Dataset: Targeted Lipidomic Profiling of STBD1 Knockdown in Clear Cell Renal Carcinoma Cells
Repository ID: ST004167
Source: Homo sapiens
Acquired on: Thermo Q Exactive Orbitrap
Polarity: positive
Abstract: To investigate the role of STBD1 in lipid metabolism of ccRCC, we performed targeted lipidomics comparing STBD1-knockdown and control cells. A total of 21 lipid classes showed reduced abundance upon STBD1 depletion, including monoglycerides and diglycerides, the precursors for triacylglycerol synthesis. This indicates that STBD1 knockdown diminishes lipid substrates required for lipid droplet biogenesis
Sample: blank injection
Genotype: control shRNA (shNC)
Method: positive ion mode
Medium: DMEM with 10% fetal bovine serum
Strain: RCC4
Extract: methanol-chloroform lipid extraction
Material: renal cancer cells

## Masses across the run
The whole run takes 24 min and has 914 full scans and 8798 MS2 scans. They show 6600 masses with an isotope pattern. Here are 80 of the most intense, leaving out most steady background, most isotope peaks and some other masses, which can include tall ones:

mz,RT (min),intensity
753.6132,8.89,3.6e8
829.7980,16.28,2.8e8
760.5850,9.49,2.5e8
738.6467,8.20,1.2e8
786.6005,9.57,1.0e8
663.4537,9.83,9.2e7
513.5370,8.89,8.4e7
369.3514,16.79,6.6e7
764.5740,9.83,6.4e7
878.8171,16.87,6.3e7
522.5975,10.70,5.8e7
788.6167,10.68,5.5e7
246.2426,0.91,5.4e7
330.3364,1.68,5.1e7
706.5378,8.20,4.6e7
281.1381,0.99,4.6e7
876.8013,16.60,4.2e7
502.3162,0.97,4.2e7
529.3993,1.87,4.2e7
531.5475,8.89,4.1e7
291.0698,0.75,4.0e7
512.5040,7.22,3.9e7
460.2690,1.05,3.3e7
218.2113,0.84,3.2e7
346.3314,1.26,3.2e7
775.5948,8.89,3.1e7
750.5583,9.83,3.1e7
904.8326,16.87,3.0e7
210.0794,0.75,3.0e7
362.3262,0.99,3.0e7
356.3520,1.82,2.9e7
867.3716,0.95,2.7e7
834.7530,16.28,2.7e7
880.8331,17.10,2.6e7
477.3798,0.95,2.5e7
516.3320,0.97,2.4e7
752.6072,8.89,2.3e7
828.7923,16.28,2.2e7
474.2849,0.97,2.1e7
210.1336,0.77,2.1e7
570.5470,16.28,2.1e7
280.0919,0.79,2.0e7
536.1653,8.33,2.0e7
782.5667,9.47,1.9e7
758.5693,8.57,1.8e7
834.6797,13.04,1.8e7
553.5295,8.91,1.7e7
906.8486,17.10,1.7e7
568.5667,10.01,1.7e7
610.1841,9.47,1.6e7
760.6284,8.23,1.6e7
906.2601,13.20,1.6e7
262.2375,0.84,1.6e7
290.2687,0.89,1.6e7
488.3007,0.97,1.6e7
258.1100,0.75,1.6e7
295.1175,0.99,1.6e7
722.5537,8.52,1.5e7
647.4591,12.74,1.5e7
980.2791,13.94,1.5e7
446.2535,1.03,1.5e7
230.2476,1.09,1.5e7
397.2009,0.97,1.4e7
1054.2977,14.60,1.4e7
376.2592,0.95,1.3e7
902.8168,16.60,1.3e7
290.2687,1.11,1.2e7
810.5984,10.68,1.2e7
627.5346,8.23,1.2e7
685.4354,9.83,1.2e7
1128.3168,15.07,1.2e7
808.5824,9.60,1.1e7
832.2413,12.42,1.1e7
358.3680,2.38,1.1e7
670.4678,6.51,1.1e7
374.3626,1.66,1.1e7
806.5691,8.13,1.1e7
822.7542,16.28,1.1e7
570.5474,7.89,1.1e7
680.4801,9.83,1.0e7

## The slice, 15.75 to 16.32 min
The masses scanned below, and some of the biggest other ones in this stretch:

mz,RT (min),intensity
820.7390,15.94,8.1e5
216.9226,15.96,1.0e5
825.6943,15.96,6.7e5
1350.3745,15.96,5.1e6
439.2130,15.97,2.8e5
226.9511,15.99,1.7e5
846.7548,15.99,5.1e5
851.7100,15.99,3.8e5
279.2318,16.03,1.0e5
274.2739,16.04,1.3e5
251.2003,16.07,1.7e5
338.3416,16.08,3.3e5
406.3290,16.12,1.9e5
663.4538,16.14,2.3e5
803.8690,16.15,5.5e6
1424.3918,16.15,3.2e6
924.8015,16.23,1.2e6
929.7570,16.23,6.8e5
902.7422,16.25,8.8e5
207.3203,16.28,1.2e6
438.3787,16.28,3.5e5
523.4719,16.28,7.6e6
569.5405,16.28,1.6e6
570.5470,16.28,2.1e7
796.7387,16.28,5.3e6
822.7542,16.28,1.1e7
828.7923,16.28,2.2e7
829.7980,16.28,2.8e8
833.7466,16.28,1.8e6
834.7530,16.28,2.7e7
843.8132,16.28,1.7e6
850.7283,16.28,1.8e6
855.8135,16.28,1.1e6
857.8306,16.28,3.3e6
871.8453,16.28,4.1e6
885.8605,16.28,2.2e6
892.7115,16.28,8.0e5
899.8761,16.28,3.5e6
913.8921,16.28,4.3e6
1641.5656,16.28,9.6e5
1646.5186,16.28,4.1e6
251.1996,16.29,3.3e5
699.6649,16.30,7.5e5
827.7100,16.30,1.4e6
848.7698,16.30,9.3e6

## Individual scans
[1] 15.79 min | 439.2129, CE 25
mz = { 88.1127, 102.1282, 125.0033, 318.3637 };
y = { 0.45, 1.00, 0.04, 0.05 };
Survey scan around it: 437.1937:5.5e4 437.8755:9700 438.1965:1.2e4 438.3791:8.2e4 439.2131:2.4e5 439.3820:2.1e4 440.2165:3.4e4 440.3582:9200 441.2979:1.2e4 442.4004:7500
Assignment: By mass alone: 102.1282 C6H16N+, 88.1127 C5H14N+. Tentative formulas, best first: C27H27N4O2+, score 0.30. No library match.

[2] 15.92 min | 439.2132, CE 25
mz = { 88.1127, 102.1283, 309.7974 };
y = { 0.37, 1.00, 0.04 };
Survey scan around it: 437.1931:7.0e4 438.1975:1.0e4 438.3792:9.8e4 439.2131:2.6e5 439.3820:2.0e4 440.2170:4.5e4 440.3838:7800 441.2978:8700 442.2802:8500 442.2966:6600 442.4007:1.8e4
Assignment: By mass alone: 102.1283 C6H16N+, 88.1127 C5H14N+. Tentative formulas, best first: C27H27N4O2+, score 0.30. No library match.

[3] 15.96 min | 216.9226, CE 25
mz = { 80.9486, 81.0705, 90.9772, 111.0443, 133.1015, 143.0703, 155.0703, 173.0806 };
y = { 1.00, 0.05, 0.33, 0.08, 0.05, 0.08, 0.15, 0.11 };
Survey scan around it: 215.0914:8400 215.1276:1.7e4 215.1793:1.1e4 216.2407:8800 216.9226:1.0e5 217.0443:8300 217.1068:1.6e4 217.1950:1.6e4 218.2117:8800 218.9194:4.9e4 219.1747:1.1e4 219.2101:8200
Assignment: Reads as salt cluster ion (C2H2O4ClNa4+). Confidence 0.97.

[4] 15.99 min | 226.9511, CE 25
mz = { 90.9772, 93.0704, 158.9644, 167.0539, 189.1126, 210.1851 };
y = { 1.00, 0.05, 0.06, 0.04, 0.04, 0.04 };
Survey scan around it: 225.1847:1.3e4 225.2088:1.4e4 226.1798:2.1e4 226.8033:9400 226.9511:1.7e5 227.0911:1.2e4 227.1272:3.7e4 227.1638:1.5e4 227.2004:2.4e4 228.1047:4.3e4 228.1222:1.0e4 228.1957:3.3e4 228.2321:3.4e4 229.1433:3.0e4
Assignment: Reads as salt cluster ion. Confidence 0.97.

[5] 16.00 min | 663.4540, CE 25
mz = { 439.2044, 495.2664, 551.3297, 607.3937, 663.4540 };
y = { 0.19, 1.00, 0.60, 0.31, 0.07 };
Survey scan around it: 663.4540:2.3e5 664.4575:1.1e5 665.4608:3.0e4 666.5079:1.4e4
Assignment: Losses from the precursor: C4H8 to 607.3937. Peaks explained: 607.3937 C38H56O4P+, 551.3297 C34H48O4P+, 439.2044 C26H32O4P+. [M+H]+ of C42H63O4P, probably Tris(2,4-di-tert-butylphenyl)phosphate, CC(C)(C)c1ccc(OP(=O)(Oc2ccc(C(C)(C)C)cc2C(C)(C)C)Oc2ccc(C(C)(C)C)cc2C(C)(C)C)c(C(C)(C)C)c1. Confidence 0.80. Likely class: Organic phosphoric acids and derivatives.
Ranked candidates for C42H63O4P [M+H]+:
- Tris(2,4-di-tert-butylphenyl)phosphate, CC(C)(C)c1ccc(OP(=O)(Oc2ccc(C(C)(C)C)cc2C(C)(C)C)Oc2ccc(C(C)(C)C)cc2C(C)(C)C)c(C(C)(C)C)c1 80%
- tris(3,5-ditert-butylphenyl) phosphate, CC(C)(C)c1cc(OP(=O)(Oc2cc(C(C)(C)C)cc(C(C)(C)C)c2)Oc2cc(C(C)(C)C)cc(C(C)(C)C)c2)cc(C(C)(C)C)c1 4%
- something else 16%

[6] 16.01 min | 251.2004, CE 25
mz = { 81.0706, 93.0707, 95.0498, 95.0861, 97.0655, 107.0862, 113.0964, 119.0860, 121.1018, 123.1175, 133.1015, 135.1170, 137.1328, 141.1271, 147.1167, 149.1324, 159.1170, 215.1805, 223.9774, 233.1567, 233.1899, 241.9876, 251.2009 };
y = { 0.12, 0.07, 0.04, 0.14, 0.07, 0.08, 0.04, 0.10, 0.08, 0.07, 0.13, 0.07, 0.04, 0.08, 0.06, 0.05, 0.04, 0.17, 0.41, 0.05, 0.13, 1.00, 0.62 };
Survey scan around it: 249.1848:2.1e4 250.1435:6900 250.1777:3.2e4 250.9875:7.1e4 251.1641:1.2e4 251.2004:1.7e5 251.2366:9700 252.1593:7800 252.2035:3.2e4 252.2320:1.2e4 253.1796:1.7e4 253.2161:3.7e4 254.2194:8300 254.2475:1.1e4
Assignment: Losses from the precursor: H2O to 233.1899, 2 H2O to 215.1805. Assigned product ions: 215.1805 C16H23+, 95.0861 C7H11+. The ion is C16H27O2+.

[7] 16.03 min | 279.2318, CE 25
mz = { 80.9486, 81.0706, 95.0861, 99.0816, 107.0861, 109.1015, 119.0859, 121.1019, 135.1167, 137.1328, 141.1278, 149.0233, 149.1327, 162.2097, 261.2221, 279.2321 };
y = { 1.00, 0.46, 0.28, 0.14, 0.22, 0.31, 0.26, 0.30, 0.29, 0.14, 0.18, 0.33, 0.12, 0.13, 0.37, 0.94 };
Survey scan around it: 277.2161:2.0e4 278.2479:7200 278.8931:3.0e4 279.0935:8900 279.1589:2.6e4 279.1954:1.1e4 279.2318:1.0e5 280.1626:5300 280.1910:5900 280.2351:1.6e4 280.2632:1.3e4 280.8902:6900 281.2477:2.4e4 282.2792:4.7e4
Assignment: Losses from the precursor: H2O to 261.2221. The ion is C18H31O2+. Confidence 1.00.

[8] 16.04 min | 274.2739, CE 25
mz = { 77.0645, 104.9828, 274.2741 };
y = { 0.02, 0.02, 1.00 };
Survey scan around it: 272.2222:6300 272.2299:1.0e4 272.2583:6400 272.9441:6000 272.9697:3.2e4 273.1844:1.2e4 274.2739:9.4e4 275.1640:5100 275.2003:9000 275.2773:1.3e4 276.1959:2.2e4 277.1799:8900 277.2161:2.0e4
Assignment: The ion is C16H36NO2+. This scan alone may not settle the call.

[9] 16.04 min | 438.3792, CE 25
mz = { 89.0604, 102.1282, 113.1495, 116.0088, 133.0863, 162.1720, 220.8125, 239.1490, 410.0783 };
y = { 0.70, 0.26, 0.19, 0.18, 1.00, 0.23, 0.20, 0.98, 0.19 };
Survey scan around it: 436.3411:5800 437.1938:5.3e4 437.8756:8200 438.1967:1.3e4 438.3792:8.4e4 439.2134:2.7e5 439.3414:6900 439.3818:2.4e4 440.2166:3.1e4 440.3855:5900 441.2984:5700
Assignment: Tentative composition C23H52NO6+. Confidence 0.86.

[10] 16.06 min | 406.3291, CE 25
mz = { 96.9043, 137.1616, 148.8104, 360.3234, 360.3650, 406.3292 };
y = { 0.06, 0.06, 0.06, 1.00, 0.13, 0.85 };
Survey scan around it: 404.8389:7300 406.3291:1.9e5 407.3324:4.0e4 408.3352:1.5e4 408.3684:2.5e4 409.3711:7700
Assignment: Tentative composition C23H45NNaO3+. This scan alone may not settle the call.

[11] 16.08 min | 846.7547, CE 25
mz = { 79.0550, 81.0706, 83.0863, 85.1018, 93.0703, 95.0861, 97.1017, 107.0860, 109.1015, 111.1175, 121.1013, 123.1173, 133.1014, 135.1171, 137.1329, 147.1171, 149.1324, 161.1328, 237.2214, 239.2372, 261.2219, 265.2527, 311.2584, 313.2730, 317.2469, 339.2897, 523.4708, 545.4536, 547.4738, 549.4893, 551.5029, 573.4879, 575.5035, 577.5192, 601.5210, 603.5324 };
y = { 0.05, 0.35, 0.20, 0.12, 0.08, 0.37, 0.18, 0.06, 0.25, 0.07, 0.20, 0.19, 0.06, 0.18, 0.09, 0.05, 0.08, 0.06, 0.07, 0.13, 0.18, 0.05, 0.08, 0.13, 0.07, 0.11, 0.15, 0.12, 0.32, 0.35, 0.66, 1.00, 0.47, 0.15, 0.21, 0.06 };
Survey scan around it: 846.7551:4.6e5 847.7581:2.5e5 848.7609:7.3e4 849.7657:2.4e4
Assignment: Fragments: 601.5210 C39H69O4+, 549.4893 C35H65O4+, 547.4738 C35H63O4+, 109.1015 C8H13+, 95.0861 C7H11+, 81.0706 C6H9+. [M+NH4]+ of TG 50:3, C53H96O6 (rule-based lipid annotation).

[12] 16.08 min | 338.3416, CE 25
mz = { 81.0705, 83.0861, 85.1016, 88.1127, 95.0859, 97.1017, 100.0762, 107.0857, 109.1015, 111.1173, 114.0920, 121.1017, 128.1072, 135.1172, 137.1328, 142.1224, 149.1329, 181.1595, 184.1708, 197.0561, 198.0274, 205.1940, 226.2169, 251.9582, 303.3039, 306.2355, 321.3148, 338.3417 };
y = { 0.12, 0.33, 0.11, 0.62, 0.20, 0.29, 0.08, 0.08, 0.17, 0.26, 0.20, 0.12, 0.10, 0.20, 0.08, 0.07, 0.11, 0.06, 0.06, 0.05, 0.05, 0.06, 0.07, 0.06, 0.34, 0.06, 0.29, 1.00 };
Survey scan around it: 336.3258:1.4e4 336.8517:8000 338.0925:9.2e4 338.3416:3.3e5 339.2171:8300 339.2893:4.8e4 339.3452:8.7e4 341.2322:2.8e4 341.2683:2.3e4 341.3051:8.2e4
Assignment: Fragments: 97.1017 C7H13+, 88.1127 C5H14N+, 83.0861 C6H11+. Ion C22H44NO+, likely [M+H]+ of C22H43NO; structure open. Confidence 0.92. Likely class: Fatty Acyls.

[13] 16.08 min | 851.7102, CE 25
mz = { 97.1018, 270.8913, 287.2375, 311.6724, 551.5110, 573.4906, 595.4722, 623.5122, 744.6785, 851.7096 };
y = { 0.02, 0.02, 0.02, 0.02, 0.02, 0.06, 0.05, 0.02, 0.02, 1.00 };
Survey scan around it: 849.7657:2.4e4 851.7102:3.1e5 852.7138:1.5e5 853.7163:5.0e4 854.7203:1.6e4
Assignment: Comes out with scan 11, and together they fit one molecule, C53H96O6, as [M+NH4]+ there and [M+Na]+ here. So this ion is probably C53H96NaO6+.

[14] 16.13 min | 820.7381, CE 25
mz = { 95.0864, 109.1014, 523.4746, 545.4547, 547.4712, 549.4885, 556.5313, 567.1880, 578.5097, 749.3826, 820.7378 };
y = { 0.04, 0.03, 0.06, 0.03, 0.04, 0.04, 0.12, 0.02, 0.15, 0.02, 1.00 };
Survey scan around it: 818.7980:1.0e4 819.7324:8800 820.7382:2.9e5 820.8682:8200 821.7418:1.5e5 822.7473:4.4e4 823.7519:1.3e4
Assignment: The ion is C51H98NO6+. This scan alone may not settle the call. Confidence 0.97.

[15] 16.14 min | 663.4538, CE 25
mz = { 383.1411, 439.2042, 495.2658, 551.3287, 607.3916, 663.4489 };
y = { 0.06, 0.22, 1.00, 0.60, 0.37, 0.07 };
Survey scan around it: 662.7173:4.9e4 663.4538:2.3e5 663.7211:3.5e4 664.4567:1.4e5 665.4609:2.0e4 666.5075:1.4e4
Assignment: Peaks explained: 439.2042 C26H32O4P+, 383.1411 C22H24O4P+. [M+H]+ of C42H63O4P, probably Tris(2,4-di-tert-butylphenyl)phosphate, CC(C)(C)c1ccc(OP(=O)(Oc2ccc(C(C)(C)C)cc2C(C)(C)C)Oc2ccc(C(C)(C)C)cc2C(C)(C)C)c(C(C)(C)C)c1.

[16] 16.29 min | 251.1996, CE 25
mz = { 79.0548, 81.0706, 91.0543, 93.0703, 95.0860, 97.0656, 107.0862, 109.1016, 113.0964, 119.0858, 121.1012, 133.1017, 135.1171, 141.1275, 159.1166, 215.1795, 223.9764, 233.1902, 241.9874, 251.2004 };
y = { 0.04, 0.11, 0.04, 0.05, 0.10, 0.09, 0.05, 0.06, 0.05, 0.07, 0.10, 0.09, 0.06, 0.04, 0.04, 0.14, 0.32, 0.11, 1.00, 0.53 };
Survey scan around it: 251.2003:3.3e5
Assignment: Losses from the precursor: H2O to 233.1902, 2 H2O to 215.1795. Assigned product ions: 233.1902 C16H25O+, 215.1795 C16H23+, 95.0860 C7H11+, 81.0706 C6H9+. The ion is C16H27O2+.

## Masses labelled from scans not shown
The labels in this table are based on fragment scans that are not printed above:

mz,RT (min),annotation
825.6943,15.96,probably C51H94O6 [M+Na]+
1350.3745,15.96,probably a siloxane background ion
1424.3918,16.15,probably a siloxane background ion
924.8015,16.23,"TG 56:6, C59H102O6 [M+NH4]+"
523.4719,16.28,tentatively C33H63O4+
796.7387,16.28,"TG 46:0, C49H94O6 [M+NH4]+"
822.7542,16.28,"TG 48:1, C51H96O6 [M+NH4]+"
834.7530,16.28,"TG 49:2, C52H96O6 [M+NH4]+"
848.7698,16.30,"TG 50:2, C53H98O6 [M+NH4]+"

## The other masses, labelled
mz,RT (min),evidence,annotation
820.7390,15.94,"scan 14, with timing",probably [M+NH4]+ of the molecule that gives 825.6943 (C51H94O6)
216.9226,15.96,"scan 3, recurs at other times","probably a salt cluster ion (perhaps background, or a peak's tail)"
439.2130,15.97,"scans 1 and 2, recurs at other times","not assigned (perhaps background, or a peak's tail)"
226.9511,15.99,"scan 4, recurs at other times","probably a salt cluster ion (perhaps background, or a peak's tail)"
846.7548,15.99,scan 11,"TG 50:3, C53H96O6 [M+NH4]+"
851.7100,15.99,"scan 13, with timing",probably [M+Na]+ of the molecule that gives 846.7548 (TG 50:3)
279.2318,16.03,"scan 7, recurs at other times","C18H31O2+ (perhaps background, or a peak's tail)"
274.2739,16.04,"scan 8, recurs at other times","probably C16H36NO2+ (perhaps background, or a peak's tail)"
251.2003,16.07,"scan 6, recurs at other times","probably C16H27O2+ (perhaps background, or a peak's tail)"
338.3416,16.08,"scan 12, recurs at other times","probably C22H43NO [M+H]+ (perhaps background, or a peak's tail)"
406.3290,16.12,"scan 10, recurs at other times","tentatively C23H45NNaO3+ (perhaps background, or a peak's tail)"
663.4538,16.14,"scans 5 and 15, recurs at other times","likely Tris(2,4-di-tert-butylphenyl)phosphate, C42H63O4P [M+H]+, usually a lab contaminant (perhaps background, or a peak's tail)"
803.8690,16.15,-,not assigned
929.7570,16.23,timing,probably [M+Na]+ of the molecule that gives 924.8015 (TG 56:6)
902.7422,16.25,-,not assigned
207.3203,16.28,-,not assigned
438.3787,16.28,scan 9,tentatively C23H52NO6+
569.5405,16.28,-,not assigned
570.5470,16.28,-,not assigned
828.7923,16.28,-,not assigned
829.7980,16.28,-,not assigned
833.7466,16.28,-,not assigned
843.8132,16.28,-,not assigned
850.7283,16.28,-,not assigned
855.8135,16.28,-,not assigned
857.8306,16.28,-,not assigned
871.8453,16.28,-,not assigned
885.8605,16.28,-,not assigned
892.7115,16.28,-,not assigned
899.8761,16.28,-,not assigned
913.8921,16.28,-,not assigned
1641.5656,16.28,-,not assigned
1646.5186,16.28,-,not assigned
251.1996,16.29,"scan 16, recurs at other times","probably C16H27O2+ (perhaps background, or a peak's tail)"
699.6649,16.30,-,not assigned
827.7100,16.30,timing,probably [M+Na]+ of the molecule that gives 822.7542 (TG 48:1)

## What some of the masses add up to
- At 15.96 min, 2 masses probably come from one molecule, C51H94O6: 825.6943 [M+Na]+ and 820.7390 [M+NH4]+.
- At 15.99 min, 2 masses probably come from one molecule, TG 50:3 (C53H96O6): 846.7548 [M+NH4]+ and 851.7100 [M+Na]+.
- At 16.23 min, 2 masses probably come from one molecule, TG 56:6 (C59H102O6): 924.8015 [M+NH4]+ and 929.7570 [M+Na]+.
- At 16.28 min, 2 masses probably come from one molecule, TG 48:1 (C51H96O6): 822.7542 [M+NH4]+ and 827.7100 [M+Na]+.